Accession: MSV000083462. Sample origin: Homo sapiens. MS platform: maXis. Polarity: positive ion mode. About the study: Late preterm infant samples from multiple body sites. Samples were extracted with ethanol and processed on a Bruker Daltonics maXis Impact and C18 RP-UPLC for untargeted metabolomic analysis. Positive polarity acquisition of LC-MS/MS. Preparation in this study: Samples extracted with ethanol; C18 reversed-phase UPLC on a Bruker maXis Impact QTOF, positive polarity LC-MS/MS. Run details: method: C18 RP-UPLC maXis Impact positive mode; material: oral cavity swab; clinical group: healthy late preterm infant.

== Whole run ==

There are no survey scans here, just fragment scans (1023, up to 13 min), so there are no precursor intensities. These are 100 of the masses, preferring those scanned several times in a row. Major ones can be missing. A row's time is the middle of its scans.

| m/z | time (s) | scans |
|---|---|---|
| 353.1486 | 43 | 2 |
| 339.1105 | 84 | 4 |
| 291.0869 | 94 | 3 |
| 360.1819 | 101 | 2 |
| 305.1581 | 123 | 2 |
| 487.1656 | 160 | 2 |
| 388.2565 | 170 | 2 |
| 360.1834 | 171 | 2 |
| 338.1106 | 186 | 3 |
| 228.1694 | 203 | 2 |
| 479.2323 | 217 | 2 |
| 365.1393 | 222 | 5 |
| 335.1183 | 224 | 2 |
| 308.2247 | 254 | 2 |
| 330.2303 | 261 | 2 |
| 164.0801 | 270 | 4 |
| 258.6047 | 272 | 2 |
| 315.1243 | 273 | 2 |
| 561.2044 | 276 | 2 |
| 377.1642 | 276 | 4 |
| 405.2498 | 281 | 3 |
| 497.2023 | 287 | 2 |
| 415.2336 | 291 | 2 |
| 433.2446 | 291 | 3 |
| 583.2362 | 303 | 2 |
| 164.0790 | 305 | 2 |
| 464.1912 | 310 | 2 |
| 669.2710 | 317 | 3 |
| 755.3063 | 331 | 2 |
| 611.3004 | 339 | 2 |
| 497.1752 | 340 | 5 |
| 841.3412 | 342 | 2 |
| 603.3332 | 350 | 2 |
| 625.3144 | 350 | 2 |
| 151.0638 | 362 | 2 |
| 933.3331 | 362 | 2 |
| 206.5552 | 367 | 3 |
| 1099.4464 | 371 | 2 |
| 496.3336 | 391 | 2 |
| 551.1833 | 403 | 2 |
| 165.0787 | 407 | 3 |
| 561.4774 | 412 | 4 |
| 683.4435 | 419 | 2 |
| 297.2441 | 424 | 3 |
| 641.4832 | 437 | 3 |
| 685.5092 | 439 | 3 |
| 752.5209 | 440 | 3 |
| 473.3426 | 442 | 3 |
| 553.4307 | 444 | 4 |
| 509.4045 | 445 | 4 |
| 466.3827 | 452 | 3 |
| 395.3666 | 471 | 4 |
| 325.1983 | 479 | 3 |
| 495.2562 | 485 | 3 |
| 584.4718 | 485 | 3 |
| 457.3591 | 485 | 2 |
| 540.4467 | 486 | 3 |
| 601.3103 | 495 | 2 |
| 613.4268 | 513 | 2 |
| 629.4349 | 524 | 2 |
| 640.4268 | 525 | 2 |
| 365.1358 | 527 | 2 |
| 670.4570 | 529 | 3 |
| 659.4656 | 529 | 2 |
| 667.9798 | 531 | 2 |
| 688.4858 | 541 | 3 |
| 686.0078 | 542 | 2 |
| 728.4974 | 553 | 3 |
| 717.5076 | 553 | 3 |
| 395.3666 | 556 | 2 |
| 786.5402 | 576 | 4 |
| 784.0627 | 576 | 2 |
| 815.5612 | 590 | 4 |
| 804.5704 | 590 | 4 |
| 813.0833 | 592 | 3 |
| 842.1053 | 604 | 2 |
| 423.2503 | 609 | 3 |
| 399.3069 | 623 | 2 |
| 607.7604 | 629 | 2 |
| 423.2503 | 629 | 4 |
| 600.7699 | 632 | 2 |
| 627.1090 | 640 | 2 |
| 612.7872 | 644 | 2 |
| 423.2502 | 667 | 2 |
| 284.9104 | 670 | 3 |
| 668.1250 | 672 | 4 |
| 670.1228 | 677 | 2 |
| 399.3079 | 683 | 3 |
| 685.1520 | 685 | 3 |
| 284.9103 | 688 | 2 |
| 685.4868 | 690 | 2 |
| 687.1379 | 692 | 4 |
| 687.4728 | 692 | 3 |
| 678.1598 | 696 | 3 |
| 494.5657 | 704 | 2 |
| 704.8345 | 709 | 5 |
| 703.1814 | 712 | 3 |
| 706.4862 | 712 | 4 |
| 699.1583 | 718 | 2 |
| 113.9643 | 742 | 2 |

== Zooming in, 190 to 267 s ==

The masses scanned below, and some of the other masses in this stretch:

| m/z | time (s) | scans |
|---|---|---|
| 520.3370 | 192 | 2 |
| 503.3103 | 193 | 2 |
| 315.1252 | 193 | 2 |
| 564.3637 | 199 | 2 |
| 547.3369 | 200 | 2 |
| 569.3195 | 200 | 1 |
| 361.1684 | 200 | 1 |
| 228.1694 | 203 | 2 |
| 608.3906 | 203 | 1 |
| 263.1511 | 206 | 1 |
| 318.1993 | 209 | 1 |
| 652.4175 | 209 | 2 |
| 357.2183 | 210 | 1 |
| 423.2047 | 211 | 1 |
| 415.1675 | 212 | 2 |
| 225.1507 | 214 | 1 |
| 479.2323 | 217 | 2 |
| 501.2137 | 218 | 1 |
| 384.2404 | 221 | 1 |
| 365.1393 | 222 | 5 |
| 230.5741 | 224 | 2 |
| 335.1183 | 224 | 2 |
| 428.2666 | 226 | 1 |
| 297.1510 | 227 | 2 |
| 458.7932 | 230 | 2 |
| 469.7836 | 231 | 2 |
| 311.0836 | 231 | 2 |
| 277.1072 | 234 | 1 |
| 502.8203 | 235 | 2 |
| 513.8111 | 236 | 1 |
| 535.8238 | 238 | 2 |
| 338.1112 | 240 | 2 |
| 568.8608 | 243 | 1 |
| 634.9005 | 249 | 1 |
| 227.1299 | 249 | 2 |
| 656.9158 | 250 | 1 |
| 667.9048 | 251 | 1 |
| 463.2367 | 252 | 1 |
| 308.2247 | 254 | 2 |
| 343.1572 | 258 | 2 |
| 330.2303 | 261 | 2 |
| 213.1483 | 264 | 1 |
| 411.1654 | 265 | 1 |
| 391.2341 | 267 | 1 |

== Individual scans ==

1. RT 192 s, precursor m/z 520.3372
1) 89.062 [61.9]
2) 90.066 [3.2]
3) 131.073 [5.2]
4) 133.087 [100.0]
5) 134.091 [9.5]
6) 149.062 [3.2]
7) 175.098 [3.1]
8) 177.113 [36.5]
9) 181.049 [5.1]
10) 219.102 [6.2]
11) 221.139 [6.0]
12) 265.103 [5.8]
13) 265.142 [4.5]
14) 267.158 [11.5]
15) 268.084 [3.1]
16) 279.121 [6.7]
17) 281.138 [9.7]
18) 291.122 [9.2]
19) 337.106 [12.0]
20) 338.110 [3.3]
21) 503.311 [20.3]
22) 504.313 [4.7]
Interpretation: Fragment formulas: 503.311 C22H47O12+, 221.139 C10H21O5+, 177.113 C8H17O4+, 175.098 C8H15O4+, 133.087 C6H13O3+, 89.062 C4H9O2+. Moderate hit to undecaethylene glycol, OCCOCCOCCOCCOCCOCCOCCOCCOCCOCCOCCO; C22H46O12 as [M+NH4]+. The formula is firmer than the structure. Compound class: Organic oxygen compounds > Organooxygen compounds.

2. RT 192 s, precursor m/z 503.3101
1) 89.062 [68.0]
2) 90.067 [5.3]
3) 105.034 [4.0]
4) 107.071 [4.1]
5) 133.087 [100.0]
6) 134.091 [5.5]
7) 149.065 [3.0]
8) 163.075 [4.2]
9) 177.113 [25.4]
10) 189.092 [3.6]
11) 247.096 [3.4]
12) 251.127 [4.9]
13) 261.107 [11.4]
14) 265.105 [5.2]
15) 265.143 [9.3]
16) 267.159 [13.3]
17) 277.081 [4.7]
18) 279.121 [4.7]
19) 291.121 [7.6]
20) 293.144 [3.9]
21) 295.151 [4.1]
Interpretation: Elutes with scan 1, and together they fit one molecule, C22H46O12, as [M+NH4]+ there and [M+H]+ here. Fragments: 177.113 C8H17O4+, 133.087 C6H13O3+, 89.062 C4H9O2+. Formula C22H46O12, ion [M+H]+. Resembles undecaethylene glycol (OCCOCCOCCOCCOCCOCCOCCOCCOCCOCCOCCO) but not peak for peak; possibly an isomer. (Organooxygen compounds)

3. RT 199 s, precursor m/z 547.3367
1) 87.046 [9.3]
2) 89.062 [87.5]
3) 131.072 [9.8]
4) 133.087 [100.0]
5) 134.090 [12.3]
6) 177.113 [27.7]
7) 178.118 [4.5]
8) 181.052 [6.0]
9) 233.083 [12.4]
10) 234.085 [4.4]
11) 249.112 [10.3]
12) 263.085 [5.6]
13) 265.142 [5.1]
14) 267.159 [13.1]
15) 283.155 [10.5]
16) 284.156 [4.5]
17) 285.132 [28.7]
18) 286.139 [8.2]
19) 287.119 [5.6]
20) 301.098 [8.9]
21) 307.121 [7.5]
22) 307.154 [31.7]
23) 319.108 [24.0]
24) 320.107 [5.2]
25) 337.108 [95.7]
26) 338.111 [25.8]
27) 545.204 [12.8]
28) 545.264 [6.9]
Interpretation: [M+H]+ of C24H50O13; best candidate, uncertain: dodecaethylene glycol, OCCOCCOCCOCCOCCOCCOCCOCCOCCOCCOCCOCCO. Class: Organooxygen compounds. This scan alone may not settle the call.
Ranked candidates for C24H50O13 [M+H]+:
  dodecaethylene glycol, OCCOCCOCCOCCOCCOCCOCCOCCOCCOCCOCCOCCO 0.70
  something else 0.30

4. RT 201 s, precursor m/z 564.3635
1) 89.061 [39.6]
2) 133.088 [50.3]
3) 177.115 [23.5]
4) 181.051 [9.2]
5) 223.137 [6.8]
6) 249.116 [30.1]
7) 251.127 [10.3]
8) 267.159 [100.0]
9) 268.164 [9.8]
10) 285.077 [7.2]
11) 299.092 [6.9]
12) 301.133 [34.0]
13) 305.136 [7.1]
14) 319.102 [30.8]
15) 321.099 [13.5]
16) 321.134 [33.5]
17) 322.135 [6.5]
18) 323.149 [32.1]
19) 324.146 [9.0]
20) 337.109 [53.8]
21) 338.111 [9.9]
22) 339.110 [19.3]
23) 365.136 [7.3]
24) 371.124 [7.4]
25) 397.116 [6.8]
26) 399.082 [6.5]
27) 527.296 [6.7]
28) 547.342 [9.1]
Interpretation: Appears at about the same time as scan 3, and the two masses fit one molecule, C24H50O13, as [M+H]+ there and [M+NH4]+ here. The ion is then C24H54NO13+.

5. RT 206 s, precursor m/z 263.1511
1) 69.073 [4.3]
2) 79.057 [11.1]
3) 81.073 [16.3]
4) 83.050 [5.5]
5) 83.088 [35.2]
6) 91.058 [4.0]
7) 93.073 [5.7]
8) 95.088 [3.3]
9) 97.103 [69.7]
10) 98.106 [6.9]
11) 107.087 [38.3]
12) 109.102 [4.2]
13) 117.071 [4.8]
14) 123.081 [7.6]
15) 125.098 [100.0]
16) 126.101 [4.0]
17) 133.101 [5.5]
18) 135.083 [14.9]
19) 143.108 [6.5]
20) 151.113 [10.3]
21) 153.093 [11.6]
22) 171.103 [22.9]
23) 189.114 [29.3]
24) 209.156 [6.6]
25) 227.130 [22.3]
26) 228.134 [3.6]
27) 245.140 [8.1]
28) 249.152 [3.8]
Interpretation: Losses: C3H6O2 (methyl acetate or propionic acid) to 189.114. [M+H]+ of C12H22O6. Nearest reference: MG 9:1;O2; the fit is partial. Compound class: monoacylglycerol.

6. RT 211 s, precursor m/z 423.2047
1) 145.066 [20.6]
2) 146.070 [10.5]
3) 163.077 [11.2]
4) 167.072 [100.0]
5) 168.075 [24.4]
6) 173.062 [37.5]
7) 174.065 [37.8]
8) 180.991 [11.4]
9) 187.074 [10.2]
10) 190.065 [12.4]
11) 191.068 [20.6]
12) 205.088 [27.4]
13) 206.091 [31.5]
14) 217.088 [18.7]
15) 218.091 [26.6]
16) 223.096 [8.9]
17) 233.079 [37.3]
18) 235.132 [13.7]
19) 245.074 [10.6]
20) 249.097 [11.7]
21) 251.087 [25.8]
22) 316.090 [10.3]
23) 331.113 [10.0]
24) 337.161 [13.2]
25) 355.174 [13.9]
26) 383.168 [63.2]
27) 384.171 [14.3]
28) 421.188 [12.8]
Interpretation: Assigned product ions: 383.168 C19H27O8+, 205.088 C12H13O3+, 173.062 C11H9O2+, 167.072 C9H11O3+. Likely formula C22H30O8 ([M+H]+, ion C22H31O8+).
Ranked candidates for C22H30O8 [M+H]+:
  5,5'-Dimethoxysecoisolariciresinol, COc1cc(CC(CO)C(CO)Cc2cc(OC)c(O)c(OC)c2)cc(OC)c1O 0.40
  something else 0.60

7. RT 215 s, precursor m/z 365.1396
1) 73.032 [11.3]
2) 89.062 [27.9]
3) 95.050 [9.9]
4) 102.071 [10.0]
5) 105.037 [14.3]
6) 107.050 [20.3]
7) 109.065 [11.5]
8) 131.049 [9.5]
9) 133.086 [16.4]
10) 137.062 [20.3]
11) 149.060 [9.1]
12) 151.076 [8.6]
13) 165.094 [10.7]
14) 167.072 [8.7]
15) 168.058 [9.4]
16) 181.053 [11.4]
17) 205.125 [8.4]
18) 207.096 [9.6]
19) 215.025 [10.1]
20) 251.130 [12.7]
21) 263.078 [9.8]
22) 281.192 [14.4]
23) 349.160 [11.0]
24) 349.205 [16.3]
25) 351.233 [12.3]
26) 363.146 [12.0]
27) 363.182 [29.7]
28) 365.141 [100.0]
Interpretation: Ion formula probably C20H22NaO5+. This scan alone may not settle the call.

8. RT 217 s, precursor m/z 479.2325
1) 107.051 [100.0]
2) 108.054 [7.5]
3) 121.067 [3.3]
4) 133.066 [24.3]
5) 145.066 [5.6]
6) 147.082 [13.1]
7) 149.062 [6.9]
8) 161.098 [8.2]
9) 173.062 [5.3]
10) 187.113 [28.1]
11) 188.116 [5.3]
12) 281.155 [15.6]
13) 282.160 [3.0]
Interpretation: Assigned product ions: 187.113 C13H15O+, 133.066 C9H9O+, 107.051 C7H7O+. [M+H]+ of C25H34O9; a weak lead is OCC1OC(OC(CCc2ccc(O)cc2)CC(O)CCc2ccc(O)cc2)C(O)C(O)C1O or something close to it. Class: Diarylheptanoids.
Ranked candidates for C25H34O9 [M+H]+:
  OCC1OC(OC(CCc2ccc(O)cc2)CC(O)CCc2ccc(O)cc2)C(O)C(O)C1O 0.32
  OCC1OC(OC(CCc2ccc(O)cc2)C(O)CCCc2ccc(O)cc2)C(O)C(O)C1O 0.04
  something else 0.64

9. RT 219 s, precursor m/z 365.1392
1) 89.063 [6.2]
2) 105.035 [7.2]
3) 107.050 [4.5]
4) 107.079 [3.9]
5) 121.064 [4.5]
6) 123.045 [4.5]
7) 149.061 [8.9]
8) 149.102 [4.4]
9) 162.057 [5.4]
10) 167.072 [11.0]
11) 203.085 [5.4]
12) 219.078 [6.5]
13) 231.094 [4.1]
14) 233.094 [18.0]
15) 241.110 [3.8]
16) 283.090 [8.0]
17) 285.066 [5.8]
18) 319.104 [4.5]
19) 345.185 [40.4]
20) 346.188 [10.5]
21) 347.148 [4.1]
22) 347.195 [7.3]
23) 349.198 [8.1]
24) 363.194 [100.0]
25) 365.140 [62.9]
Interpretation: Ion formula probably C20H22NaO5+. This scan alone may not settle the call.

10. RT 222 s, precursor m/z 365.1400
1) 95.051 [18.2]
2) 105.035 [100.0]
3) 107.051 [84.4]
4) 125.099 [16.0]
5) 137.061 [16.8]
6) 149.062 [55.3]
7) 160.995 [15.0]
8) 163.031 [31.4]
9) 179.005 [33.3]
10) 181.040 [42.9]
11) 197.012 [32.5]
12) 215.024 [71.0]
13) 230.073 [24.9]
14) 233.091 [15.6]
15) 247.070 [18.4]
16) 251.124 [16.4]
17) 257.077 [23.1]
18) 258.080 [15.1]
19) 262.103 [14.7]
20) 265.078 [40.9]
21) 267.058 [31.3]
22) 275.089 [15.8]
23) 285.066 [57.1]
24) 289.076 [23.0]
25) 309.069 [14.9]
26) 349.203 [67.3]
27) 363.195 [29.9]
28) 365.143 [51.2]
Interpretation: Ion formula probably C20H22NaO5+. This scan alone may not settle the call. Some main peaks are unassigned, so the spectrum may be mixed.

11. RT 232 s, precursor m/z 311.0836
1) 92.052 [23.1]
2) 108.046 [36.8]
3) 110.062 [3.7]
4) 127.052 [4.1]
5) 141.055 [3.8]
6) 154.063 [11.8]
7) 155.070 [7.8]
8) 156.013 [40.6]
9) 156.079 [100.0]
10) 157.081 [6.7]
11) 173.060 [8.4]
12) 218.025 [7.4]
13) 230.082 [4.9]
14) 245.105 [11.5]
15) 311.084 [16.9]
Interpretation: [M+H]+ of C12H14N4O4S; a weak lead is Sulfadimethoxine, COc1cc(NS(=O)(=O)c2ccc(N)cc2)nc(OC)n1 or something close to it. This scan alone may not settle the call.
Ranked candidates for C12H14N4O4S [M+H]+:
  Sulfadimethoxine, COc1cc(NS(=O)(=O)c2ccc(N)cc2)nc(OC)n1 0.24
  Sulfadoxine, COc1ncnc(NS(=O)(=O)c2ccc(N)cc2)c1OC 0.07
  sulphamoprine, COc1cc(OC)nc(NS(=O)(=O)c2ccc(N)cc2)n1 0.03
  something else 0.66

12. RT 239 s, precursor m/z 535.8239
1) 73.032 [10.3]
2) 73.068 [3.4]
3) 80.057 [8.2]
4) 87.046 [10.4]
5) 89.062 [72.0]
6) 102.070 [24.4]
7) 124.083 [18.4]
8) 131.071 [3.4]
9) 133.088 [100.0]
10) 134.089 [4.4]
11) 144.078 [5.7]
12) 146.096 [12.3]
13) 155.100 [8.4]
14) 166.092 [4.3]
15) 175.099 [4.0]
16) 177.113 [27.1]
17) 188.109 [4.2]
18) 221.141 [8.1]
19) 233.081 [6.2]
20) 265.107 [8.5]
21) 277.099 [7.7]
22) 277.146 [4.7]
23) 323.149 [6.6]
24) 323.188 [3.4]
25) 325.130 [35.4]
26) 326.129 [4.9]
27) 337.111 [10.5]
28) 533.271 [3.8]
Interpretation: Small ions: 89.062 C4H9O2+, 87.046 C4H7O2+. Commonly read as 89.062 (polyethylene glycol unit), though other structures fit. No formula scored well. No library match.

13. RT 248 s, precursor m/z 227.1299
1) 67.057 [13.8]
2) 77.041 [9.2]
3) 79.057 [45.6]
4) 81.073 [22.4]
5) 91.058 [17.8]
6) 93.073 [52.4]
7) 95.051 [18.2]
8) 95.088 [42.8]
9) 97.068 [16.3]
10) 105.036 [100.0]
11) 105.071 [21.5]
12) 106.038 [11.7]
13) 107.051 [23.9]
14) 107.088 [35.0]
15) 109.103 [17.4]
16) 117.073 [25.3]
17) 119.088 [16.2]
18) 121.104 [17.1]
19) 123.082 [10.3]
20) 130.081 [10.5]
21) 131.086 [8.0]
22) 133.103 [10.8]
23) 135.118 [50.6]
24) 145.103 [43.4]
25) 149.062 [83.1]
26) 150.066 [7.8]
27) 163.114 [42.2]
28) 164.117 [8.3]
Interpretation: Peaks explained: 149.062 C9H9O2+, 105.036 C7H5O+. Likely formula C12H18O4 ([M+H]+, ion C12H19O4+).

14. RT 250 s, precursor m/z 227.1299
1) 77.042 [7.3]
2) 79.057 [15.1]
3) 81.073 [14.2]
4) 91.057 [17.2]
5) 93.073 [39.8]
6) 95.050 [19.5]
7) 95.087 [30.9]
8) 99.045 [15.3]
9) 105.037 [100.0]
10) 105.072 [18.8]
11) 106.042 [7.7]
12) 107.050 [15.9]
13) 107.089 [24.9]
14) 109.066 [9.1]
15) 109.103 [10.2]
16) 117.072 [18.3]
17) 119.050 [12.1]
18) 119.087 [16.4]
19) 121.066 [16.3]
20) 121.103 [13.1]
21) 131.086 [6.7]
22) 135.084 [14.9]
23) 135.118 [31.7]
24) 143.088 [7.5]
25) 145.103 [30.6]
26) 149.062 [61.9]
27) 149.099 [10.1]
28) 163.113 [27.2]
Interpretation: Mass differences fit CH2O2 + H2O to 163.113, C5H8O4 to 95.087, C6H10O4 to 81.073. Assigned ions: 149.062 C9H9O2+, 135.118 C10H15+, 95.087 C7H11+. Likely formula C12H18O4 ([M+H]+, ion C12H19O4+).

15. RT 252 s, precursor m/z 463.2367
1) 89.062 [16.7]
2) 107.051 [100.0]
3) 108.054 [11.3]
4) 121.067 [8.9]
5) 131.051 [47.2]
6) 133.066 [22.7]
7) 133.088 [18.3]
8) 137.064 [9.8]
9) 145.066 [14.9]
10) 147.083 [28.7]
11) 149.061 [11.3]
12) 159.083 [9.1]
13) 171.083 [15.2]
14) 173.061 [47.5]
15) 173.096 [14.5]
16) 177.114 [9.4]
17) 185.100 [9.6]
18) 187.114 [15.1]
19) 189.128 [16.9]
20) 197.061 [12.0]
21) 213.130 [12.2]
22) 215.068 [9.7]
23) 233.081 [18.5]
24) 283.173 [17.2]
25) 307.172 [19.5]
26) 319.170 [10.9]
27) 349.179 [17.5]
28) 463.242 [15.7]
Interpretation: Fragment formulas: 173.061 C11H9O2+, 131.051 C9H7O+, 107.051 C7H7O+. Formula C25H34O8, ion [M+H]+. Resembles 2-[1,7-bis(4-hydroxyphenyl)heptan-3-yloxy]-6-(hydroxymethyl)oxane-3,4,5-triol (C(CCCCc1ccc(O)cc1)(CCc1ccc(O)cc1)OC1OC(CO)C(O)C(O)C1O) but not peak for peak; possibly an isomer. Belongs to Diarylheptanoids.

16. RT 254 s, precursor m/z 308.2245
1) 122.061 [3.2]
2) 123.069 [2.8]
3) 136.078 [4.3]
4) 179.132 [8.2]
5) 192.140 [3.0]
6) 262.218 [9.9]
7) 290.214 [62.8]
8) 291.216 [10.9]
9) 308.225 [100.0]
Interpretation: Likely formula C18H29NO3 ([M+H]+, ion C18H30NO3+). Class: Pyridines and derivatives.

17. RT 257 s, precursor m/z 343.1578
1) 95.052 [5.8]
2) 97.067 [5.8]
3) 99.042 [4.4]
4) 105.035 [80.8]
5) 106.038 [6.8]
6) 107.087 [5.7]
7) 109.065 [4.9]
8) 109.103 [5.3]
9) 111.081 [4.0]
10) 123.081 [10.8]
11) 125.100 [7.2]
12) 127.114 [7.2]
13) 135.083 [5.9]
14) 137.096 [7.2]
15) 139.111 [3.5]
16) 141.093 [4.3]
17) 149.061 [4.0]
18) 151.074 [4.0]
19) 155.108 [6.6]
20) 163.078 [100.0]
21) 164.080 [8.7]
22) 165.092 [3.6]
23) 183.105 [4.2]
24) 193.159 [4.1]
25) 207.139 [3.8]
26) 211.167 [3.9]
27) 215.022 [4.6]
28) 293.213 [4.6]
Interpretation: [M+H]+ of C20H22O5; a weak lead is Di(propylene glycol) dibenzoate, CC(COCC(C)OC(=O)c1ccccc1)OC(=O)c1ccccc1 or something close to it. This scan alone may not settle the call.
Ranked candidates for C20H22O5 [M+H]+:
  Di(propylene glycol) dibenzoate, CC(COCC(C)OC(=O)c1ccccc1)OC(=O)c1ccccc1 0.36
  3-(3-benzoyloxypropoxy)propyl benzoate, O=C(OCCCOCCCOC(=O)c1ccccc1)c1ccccc1 0.08
  2-(2-benzoyloxypropoxy)propyl benzoate, CC(COC(=O)c1ccccc1)OCC(C)OC(=O)c1ccccc1 0.07
  3-(2-benzoyloxypropoxy)propyl benzoate, CC(COCCCOC(=O)c1ccccc1)OC(=O)c1ccccc1 0.03
  something else 0.46

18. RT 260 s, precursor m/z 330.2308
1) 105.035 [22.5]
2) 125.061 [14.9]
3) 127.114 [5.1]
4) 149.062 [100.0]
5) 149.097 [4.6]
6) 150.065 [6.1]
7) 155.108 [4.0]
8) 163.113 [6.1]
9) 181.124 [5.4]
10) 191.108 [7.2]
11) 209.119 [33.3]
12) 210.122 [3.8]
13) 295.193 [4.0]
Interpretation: Likely formula C17H28O5 ([M+NH4]+, ion C17H32NO5+). This scan alone may not settle the call.

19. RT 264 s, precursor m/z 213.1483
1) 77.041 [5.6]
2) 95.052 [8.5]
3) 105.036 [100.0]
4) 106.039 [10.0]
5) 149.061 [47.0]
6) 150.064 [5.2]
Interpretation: Ion formula probably C12H21O3+. This spectrum alone may not be enough to confirm it.

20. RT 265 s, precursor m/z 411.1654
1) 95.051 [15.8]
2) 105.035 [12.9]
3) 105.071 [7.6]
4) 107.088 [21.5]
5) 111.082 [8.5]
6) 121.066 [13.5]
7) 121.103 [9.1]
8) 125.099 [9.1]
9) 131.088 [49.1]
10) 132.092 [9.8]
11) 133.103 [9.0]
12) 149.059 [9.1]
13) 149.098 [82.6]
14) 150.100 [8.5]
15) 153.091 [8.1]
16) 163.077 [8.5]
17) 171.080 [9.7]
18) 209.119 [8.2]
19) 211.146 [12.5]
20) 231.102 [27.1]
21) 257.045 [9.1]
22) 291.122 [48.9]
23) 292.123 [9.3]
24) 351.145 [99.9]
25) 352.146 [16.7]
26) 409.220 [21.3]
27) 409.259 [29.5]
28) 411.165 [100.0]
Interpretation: Assigned product ions: 231.102 C12H16NaO3+, 149.098 C10H13O+, 131.088 C10H11+, 121.066 C8H9O+, 107.088 C8H11+, 95.051 C6H7O+. Likely formula C18H28O9 ([M+Na]+, ion C18H28NaO9+).

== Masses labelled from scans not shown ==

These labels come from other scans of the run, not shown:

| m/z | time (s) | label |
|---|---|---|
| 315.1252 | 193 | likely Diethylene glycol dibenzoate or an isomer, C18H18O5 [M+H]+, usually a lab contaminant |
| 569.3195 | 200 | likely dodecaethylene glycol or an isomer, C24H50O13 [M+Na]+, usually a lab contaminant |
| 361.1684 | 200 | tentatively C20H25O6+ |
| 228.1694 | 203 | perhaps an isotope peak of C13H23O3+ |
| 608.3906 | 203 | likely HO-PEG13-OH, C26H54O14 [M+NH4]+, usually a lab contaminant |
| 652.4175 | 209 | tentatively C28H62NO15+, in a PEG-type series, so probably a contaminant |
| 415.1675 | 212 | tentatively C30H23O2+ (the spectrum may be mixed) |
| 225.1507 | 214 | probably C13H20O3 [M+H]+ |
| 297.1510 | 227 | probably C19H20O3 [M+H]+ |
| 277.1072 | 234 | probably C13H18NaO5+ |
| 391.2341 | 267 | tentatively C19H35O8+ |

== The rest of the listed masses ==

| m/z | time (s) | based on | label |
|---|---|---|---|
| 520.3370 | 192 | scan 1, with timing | probably [M+NH4]+ of the molecule that gives 503.3103 (tentatively undecaethylene glycol or an isomer), usually a lab contaminant |
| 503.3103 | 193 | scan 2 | tentatively undecaethylene glycol or an isomer, C22H46O12 [M+H]+, usually a lab contaminant |
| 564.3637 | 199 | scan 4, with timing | probably [M+NH4]+ of the molecule that gives 569.3195 (likely dodecaethylene glycol or an isomer), usually a lab contaminant |
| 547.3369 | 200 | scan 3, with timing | probably [M+H]+ of the molecule that gives 569.3195 (likely dodecaethylene glycol or an isomer), usually a lab contaminant |
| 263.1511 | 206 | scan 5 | tentatively MG 9:1;O2 or an isomer, C12H22O6 [M+H]+ |
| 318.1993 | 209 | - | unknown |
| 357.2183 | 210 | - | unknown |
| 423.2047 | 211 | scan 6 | probably C22H30O8 [M+H]+ |
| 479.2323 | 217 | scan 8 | tentatively OCC1OC(OC(CCc2ccc(O)cc2)CC(O)CCc2ccc(O)cc2)C(O)C(O)C1O or an isomer, C25H34O9 [M+H]+ |
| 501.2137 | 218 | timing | probably [M+Na]+ of the molecule that gives 479.2323 (C25H34O9) |
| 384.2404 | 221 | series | likely an ethoxylated polymer, in a series with steps of C2H4O |
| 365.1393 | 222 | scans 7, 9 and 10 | tentatively C20H22NaO5+ |
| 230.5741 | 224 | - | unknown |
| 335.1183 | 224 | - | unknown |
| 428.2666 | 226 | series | likely an ethoxylated polymer, in a series with steps of C2H4O |
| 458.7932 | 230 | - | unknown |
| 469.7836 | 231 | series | likely an ethoxylated polymer, in a series with steps of C2H4O |
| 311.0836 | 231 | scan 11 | tentatively Sulfadimethoxine or an isomer, C12H14N4O4S [M+H]+, often an added standard |
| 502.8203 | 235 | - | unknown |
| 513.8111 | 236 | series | likely an ethoxylated polymer, in a series with steps of C2H4O |
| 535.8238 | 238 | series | likely an ethoxylated polymer, in a series with steps of C2H4O |
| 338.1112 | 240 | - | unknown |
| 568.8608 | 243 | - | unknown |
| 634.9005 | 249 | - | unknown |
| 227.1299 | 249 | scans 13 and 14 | probably C12H18O4 [M+H]+ |
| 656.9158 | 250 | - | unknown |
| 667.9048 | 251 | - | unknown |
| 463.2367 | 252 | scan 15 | tentatively 2-[1,7-bis(4-hydroxyphenyl)heptan-3-yloxy]-6-(hydroxymethyl)oxane-3,4,5-triol or an isomer, C25H34O8 [M+H]+ |
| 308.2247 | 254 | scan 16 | probably C18H29NO3 [M+H]+ |
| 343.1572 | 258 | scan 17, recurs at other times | tentatively Di(propylene glycol) dibenzoate or an isomer, C20H22O5 [M+H]+, usually a lab contaminant (perhaps background, or a peak's tail) |
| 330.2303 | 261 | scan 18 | probably C17H28O5 [M+NH4]+ |
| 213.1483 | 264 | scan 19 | tentatively C12H21O3+ |
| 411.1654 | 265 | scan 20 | probably C18H28O9 [M+Na]+ |

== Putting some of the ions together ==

- At 193 s, 2 masses probably come from one molecule, tentatively undecaethylene glycol or an isomer (C22H46O12), usually a lab contaminant: 503.3103 [M+H]+ and 520.3370 [M+NH4]+.
- At 200 s, 3 masses probably come from one molecule, likely dodecaethylene glycol or an isomer (C24H50O13), usually a lab contaminant: 569.3195 [M+Na]+, 547.3369 [M+H]+ and 564.3637 [M+NH4]+.
- At 217 s, 2 masses probably come from one molecule, tentatively OCC1OC(OC(CCc2ccc(O)cc2)CC(O)CCc2ccc(O)cc2)C(O)C(O)C1O or an isomer (C25H34O9): 479.2323 [M+H]+ and 501.2137 [M+Na]+.